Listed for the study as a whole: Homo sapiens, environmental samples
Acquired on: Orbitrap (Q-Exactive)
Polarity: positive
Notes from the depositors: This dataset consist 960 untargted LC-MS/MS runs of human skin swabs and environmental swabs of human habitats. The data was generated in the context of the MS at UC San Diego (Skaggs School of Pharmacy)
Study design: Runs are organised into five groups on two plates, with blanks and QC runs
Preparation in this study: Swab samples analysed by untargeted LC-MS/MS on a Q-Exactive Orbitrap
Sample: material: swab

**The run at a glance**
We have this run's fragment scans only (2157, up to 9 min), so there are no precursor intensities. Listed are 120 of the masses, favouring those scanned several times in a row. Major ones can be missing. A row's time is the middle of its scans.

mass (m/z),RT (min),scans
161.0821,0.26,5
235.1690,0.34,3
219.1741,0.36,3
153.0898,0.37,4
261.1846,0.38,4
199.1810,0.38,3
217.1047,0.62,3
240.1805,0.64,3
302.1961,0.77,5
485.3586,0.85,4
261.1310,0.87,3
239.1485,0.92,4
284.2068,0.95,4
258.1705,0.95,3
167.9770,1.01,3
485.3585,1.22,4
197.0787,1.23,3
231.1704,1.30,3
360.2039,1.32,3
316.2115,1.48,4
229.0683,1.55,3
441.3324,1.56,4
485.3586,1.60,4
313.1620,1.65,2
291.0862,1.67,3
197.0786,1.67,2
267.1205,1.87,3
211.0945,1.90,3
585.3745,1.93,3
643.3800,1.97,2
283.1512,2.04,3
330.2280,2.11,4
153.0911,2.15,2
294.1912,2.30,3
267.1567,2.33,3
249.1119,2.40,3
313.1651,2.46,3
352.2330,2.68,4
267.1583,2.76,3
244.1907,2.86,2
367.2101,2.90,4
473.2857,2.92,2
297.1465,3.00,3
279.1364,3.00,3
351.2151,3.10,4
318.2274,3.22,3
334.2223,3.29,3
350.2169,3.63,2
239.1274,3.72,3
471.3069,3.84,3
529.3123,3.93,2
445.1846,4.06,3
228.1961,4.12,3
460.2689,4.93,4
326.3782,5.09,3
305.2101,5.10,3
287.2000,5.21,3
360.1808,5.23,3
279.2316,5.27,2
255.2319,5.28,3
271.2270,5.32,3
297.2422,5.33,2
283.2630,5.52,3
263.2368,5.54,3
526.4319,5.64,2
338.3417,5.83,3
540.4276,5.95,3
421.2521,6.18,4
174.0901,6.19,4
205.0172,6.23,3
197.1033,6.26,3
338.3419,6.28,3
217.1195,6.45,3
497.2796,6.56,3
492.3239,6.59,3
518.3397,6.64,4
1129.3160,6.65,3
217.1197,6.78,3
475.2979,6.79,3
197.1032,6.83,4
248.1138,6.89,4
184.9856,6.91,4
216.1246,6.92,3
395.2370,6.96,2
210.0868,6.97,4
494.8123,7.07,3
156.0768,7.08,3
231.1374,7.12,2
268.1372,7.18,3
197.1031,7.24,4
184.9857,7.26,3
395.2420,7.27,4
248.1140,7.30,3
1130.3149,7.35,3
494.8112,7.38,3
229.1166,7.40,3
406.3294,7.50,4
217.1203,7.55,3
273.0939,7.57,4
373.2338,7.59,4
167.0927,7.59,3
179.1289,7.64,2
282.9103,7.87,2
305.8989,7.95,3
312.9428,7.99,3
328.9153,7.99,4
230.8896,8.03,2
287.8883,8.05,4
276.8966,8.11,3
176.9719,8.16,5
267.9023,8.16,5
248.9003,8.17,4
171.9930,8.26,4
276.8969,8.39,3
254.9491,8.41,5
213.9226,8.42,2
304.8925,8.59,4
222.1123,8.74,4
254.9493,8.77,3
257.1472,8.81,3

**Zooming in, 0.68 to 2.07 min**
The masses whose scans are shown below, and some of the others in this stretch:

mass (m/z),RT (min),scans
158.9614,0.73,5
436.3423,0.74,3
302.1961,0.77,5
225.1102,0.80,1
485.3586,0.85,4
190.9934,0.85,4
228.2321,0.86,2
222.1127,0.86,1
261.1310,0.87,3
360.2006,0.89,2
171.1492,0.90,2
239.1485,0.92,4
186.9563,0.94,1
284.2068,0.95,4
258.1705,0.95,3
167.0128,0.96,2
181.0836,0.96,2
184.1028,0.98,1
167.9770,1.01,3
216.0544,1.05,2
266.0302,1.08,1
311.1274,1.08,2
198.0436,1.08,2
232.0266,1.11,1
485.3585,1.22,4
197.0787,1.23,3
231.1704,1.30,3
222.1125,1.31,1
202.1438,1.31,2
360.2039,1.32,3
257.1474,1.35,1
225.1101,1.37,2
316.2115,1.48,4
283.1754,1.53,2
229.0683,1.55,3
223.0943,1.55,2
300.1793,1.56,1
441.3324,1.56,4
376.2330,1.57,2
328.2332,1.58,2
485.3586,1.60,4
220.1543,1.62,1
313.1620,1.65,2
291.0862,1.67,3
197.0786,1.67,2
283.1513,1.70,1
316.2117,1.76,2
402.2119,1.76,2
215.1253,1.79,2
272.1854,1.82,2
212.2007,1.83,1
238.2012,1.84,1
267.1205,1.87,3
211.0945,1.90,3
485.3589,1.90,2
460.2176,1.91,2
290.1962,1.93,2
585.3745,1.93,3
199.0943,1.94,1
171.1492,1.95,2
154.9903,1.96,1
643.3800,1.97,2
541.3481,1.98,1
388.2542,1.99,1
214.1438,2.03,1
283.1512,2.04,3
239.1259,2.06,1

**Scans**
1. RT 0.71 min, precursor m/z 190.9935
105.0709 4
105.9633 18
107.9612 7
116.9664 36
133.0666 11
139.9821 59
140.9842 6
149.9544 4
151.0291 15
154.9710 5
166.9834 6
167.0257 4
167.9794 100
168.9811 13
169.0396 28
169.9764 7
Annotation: Likely inorganic or metal-containing ion.

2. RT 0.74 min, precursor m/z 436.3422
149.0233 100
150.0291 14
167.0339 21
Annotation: Ion C26H46NO4+, likely [M+NH4]+ of C26H42O4; structure open. Class: Benzene and substituted derivatives.
Ranked candidates for C26H42O4 [M+NH4]+: Dinonyl phthalate, CCCCCCCCCOC(=O)c1ccccc1C(=O)OCCCCCCCCC (10%) | dinonan-2-yl benzene-1,3-dicarboxylate, CCCCCCCC(C)OC(=O)c1cccc(C(=O)OC(C)CCCCCCC)c1 (3%) | Di(2,6-dimethyl-4-heptyl) phthalate, CC(C)CC(CC(C)C)OC(=O)c1ccccc1C(=O)OC(CC(C)C)CC(C)C (3%) | other (84%)
Peak formulas, by exact mass: 167.0339 C8H7O4+ | 149.0233 C8H5O3+

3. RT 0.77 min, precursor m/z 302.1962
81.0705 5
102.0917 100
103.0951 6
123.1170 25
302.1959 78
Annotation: Tentatively CC1(C)CC(OC(=O)CCC(=O)O)CC(C)(C)N1CCO (C15H27NO5, [M+H]+).
Ranked candidates for C15H27NO5 [M+H]+: CC1(C)CC(OC(=O)CCC(=O)O)CC(C)(C)N1CCO (66%) | CC1(C)CC(O)CC(C)(C)N1CCOC(=O)CCC(=O)O (5%) | CCON1C(C)(C)CC(OC(=O)CCC(=O)O)CC1(C)C (4%) | CC(O)N1C(C)(C)CC(OC(=O)CCC(=O)O)CC1(C)C (3%) | other (22%)
Peak formulas, by exact mass: 302.1959 precursor | 123.1170 C9H15+ (loss of C6H13NO5) | 102.0917 C5H12NO+ | 81.0705 C6H9+

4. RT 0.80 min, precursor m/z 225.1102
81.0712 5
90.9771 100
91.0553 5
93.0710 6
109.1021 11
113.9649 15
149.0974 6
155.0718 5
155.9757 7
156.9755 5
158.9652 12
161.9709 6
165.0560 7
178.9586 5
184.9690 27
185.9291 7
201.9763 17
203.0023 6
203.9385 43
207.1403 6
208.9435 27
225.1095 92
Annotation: Tentative composition C10H18NaO4+. This scan alone may not settle the call. Much of the strong signal is not assigned to this ion.

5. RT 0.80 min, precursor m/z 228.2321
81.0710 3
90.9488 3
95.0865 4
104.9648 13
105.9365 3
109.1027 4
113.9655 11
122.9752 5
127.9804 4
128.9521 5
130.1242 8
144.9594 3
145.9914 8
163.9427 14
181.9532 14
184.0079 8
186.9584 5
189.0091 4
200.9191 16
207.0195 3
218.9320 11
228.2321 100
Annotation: Tentative composition C14H30NO+. This scan alone may not settle the call.

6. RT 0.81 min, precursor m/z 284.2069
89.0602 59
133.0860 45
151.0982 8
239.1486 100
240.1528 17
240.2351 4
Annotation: Tentatively 3,6,9,12,15-Pentaoxaheptadecan-1-ol, CCOCCOCCOCCOCCOCCO (C12H26O6, [M+NH4]+).
Ranked candidates for C12H26O6 [M+NH4]+: 3,6,9,12,15-Pentaoxaheptadecan-1-ol, CCOCCOCCOCCOCCOCCO (54%) | other (46%)
Peak formulas, by exact mass: 239.1486 C10H23O6+ (loss of C2H7N) | 133.0860 C6H13O3+ | 89.0602 C4H9O2+

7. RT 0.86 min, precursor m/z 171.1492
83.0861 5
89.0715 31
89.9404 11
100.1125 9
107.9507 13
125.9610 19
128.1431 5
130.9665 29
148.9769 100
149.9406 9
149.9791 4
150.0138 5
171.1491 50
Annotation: Tentative composition C9H19N2O+. This scan alone may not settle the call. Much of the strong signal is not assigned to this ion.

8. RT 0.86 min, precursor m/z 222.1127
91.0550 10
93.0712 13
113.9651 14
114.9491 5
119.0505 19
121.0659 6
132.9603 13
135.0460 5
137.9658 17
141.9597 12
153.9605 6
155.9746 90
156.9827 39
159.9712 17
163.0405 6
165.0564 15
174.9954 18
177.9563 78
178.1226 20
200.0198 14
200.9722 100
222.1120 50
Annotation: The ion is C12H16NO3+. This scan alone may not settle the call. Much of the strong signal is not assigned to this ion.

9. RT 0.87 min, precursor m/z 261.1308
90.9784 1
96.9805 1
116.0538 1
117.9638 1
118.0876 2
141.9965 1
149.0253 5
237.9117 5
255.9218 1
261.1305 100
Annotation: Likely inorganic or metal-containing ion. This scan alone may not settle the call.

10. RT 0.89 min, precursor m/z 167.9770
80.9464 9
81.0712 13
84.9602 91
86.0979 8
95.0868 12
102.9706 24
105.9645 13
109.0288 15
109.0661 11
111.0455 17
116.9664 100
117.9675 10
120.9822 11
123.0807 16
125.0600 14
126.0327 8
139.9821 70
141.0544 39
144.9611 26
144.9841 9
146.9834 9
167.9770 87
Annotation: Likely inorganic or metal-containing ion.

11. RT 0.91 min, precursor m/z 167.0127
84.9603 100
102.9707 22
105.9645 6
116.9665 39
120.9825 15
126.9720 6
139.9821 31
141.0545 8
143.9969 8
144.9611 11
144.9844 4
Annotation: Likely inorganic or metal-containing ion.

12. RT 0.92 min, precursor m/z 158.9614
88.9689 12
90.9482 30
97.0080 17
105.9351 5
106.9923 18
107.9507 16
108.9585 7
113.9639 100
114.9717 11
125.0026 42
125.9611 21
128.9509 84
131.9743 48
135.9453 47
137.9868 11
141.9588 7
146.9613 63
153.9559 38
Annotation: Likely salt cluster ion.

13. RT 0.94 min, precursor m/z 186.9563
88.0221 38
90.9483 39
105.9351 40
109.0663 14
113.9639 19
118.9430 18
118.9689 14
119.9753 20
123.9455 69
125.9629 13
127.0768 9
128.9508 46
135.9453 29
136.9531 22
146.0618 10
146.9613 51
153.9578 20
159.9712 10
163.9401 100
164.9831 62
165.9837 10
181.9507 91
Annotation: Likely inorganic or metal-containing ion.

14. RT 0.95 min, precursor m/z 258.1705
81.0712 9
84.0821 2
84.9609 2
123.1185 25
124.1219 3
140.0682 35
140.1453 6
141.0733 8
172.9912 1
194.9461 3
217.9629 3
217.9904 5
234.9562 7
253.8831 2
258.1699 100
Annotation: Tentative composition C13H24NO4+. This scan alone may not settle the call.

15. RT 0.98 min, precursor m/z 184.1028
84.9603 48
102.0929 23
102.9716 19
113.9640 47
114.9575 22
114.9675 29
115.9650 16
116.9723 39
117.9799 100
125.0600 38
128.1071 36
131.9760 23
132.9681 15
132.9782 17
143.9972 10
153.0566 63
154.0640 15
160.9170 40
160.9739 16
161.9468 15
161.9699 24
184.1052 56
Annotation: No formula scored well. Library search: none.

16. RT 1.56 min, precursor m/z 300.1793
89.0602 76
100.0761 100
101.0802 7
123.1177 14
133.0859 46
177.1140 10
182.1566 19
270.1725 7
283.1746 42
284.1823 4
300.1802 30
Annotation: By mass alone: 133.0859 C6H13O3+, 100.0761 C5H10NO+, 89.0602 C4H9O2+. Possible markers: 133.0859 (polyethylene glycol unit), 89.0602 (polyethylene glycol unit). No formula scored well. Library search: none.

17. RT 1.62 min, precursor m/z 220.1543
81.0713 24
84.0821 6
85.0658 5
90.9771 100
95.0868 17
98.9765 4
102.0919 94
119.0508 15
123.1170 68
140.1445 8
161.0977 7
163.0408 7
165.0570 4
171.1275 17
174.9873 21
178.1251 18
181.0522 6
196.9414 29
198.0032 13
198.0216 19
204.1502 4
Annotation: Tentative composition C10H22NO4+. Another ion of the same compound would help confirm this. Much of the strong signal is not assigned to this ion.

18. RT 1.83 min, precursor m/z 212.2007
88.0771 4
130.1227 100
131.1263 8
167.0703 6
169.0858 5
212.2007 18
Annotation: By mass alone: 130.1227 C7H16NO+. Tentative formulas, best first: C13H26NO+, score 0.72. If right, neutral C13H25NO, [M+H]+. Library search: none.

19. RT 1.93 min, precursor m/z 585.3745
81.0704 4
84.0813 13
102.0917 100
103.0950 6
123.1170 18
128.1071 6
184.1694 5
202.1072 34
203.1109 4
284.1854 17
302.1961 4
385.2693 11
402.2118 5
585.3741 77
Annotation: Tentative composition C30H53N2O9+.
Ranked candidates for C30H52N2O9 [M+H]+: CC1(C)CC(OC(=O)CCC(=O)OC2CC(C)(C)N(CCOC(=O)CCC(=O)O)C(C)(C)C2)CC(C)(C)N1CCO (in silico) (10%) | other (90%)
Peak formulas, by exact mass: 585.3741 precursor | 302.1961 C15H28NO5+ | 284.1854 C15H26NO4+ | 202.1072 C9H16NO4+ | 184.1694 C11H22NO+ | 128.1071 C7H14NO+ | 123.1170 C9H15+ | 102.0917 C5H12NO+ | 84.0813 C5H10N+ | 81.0704 C6H9+

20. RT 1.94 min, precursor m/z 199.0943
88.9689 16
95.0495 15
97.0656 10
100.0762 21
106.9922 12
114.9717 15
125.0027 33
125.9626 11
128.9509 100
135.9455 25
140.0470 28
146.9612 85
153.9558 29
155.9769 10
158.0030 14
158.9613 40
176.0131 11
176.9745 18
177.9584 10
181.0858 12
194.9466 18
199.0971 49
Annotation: No formula scored well. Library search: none.

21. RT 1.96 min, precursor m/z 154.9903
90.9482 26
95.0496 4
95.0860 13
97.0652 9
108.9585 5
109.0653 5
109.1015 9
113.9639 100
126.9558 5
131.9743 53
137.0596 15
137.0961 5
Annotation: Probably not a sample metabolite as such: iron adduct ion, FeC4H7N2O+.

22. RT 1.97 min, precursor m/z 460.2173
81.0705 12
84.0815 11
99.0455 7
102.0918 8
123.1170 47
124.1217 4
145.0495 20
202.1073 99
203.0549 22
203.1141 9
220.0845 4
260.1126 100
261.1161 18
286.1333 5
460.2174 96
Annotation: Tentative composition C21H34NO10+.
Ranked candidates for C21H33NO10 [M+H]+: CC1(C)CC(OC(=O)CCC(=O)O)CC(C)(C)N1CCOC(=O)CCC(=O)OCC(=O)O (in silico) (11%) | other (89%)
Peak formulas, by exact mass: 460.2174 precursor | 260.1126 C11H18NO6+ | 203.0549 C8H11O6+ | 202.1073 C9H16NO4+ | 145.0495 C6H9O4+ | 123.1170 C9H15+ | 102.0918 C5H12NO+ | 84.0815 C5H10N+ | 81.0705 C6H9+

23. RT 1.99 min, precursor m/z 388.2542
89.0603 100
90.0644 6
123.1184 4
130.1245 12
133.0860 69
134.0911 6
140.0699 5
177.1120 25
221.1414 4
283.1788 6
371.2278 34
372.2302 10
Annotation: Likely Octaethylene glycol, OCCOCCOCCOCCOCCOCCOCCOCCO (C16H34O9, [M+NH4]+).
Ranked candidates for C16H34O9 [M+NH4]+: Octaethylene glycol, OCCOCCOCCOCCOCCOCCOCCOCCO (89%) | other (11%)
Peak formulas, by exact mass: 371.2278 C16H35O9+ (loss of NH3) | 177.1120 C8H17O4+ | 133.0860 C6H13O3+ | 89.0603 C4H9O2+

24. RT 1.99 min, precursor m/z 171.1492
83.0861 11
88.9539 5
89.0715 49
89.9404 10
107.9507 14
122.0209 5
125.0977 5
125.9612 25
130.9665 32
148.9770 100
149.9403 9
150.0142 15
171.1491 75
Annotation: The ion is C9H19N2O+. This scan alone may not settle the call. Much of the strong signal is not assigned to this ion.

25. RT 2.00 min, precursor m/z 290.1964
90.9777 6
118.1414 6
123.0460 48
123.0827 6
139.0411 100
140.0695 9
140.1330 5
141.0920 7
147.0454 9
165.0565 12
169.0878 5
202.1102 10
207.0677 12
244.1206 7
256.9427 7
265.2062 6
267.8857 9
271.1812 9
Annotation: Tentative composition C14H28NO5+. This scan alone may not settle the call.

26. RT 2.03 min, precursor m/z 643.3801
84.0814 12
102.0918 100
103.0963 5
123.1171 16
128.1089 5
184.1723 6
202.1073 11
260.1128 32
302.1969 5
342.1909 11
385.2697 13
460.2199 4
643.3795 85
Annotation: By mass alone: 123.1171 C9H15+, 102.0918 C5H12NO+, 84.0814 C5H10N+. Tentative formulas, best first: C32H55N2O11+, score 0.40. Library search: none.

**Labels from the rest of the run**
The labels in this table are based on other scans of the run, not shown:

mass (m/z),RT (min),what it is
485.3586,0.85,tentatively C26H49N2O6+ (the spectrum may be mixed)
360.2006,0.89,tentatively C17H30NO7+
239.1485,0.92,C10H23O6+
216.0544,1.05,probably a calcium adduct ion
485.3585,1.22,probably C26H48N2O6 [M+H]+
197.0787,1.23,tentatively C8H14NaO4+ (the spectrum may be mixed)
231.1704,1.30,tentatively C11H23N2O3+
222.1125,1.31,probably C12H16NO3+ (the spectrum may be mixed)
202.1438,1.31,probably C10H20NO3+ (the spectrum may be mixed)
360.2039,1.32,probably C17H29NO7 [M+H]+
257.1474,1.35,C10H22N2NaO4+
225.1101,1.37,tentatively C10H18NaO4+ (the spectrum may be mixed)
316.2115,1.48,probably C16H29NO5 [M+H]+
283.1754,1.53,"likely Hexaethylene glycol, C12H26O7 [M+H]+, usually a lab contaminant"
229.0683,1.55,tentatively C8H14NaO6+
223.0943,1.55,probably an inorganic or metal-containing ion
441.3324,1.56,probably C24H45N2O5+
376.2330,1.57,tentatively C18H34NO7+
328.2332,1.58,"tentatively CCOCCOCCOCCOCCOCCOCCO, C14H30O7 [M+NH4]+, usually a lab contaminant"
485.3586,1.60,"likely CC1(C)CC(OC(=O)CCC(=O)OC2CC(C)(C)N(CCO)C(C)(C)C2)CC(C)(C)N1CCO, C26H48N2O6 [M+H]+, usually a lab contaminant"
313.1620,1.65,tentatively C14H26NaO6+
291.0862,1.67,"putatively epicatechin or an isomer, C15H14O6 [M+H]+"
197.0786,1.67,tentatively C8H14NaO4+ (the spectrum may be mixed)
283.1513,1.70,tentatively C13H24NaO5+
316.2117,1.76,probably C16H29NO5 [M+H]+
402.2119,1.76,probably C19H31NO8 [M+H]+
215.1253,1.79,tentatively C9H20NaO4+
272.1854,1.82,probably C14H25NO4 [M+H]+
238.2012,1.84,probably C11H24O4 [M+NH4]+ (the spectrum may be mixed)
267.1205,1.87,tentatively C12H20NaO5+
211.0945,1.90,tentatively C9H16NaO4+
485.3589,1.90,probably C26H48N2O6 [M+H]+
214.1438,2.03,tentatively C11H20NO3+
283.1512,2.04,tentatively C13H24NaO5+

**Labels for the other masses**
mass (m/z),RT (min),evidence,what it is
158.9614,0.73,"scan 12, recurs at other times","probably a salt cluster ion (perhaps background, or a peak's tail)"
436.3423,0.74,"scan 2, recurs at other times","probably C26H42O4 [M+NH4]+ (perhaps background, or a peak's tail)"
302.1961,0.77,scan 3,"tentatively CC1(C)CC(OC(=O)CCC(=O)O)CC(C)(C)N1CCO, C15H27NO5 [M+H]+, usually a lab contaminant"
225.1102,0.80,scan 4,tentatively C10H18NaO4+ (the spectrum may be mixed)
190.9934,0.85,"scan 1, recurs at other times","probably an inorganic or metal-containing ion (perhaps background, or a peak's tail)"
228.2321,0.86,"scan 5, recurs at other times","tentatively C14H30NO+ (perhaps background, or a peak's tail)"
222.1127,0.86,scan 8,probably C12H16NO3+ (the spectrum may be mixed)
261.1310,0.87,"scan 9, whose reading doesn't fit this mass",unknown
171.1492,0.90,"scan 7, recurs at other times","tentatively C9H19N2O+ (the spectrum may be mixed) (perhaps background, or a peak's tail)"
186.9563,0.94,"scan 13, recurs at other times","probably an inorganic or metal-containing ion (perhaps background, or a peak's tail)"
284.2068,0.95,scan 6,"tentatively 3,6,9,12,15-Pentaoxaheptadecan-1-ol, C12H26O6 [M+NH4]+, usually a lab contaminant"
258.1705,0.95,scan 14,tentatively C13H24NO4+
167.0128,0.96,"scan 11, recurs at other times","probably an inorganic or metal-containing ion (perhaps background, or a peak's tail)"
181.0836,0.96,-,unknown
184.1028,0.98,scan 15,unknown
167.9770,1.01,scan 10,probably an inorganic or metal-containing ion
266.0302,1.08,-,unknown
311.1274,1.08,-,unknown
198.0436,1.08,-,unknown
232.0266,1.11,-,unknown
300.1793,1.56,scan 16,unknown
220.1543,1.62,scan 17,tentatively C10H22NO4+ (the spectrum may be mixed)
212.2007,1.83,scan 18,unknown
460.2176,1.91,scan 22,tentatively C21H34NO10+
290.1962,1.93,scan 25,tentatively C14H28NO5+
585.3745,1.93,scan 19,tentatively C30H53N2O9+
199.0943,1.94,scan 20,unknown
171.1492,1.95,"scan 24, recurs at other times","probably C9H19N2O+ (the spectrum may be mixed) (perhaps background, or a peak's tail)"
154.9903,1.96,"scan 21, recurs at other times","probably an iron adduct ion (perhaps background, or a peak's tail)"
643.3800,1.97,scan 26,unknown
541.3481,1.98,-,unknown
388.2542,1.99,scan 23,"likely Octaethylene glycol, C16H34O9 [M+NH4]+, usually a lab contaminant"
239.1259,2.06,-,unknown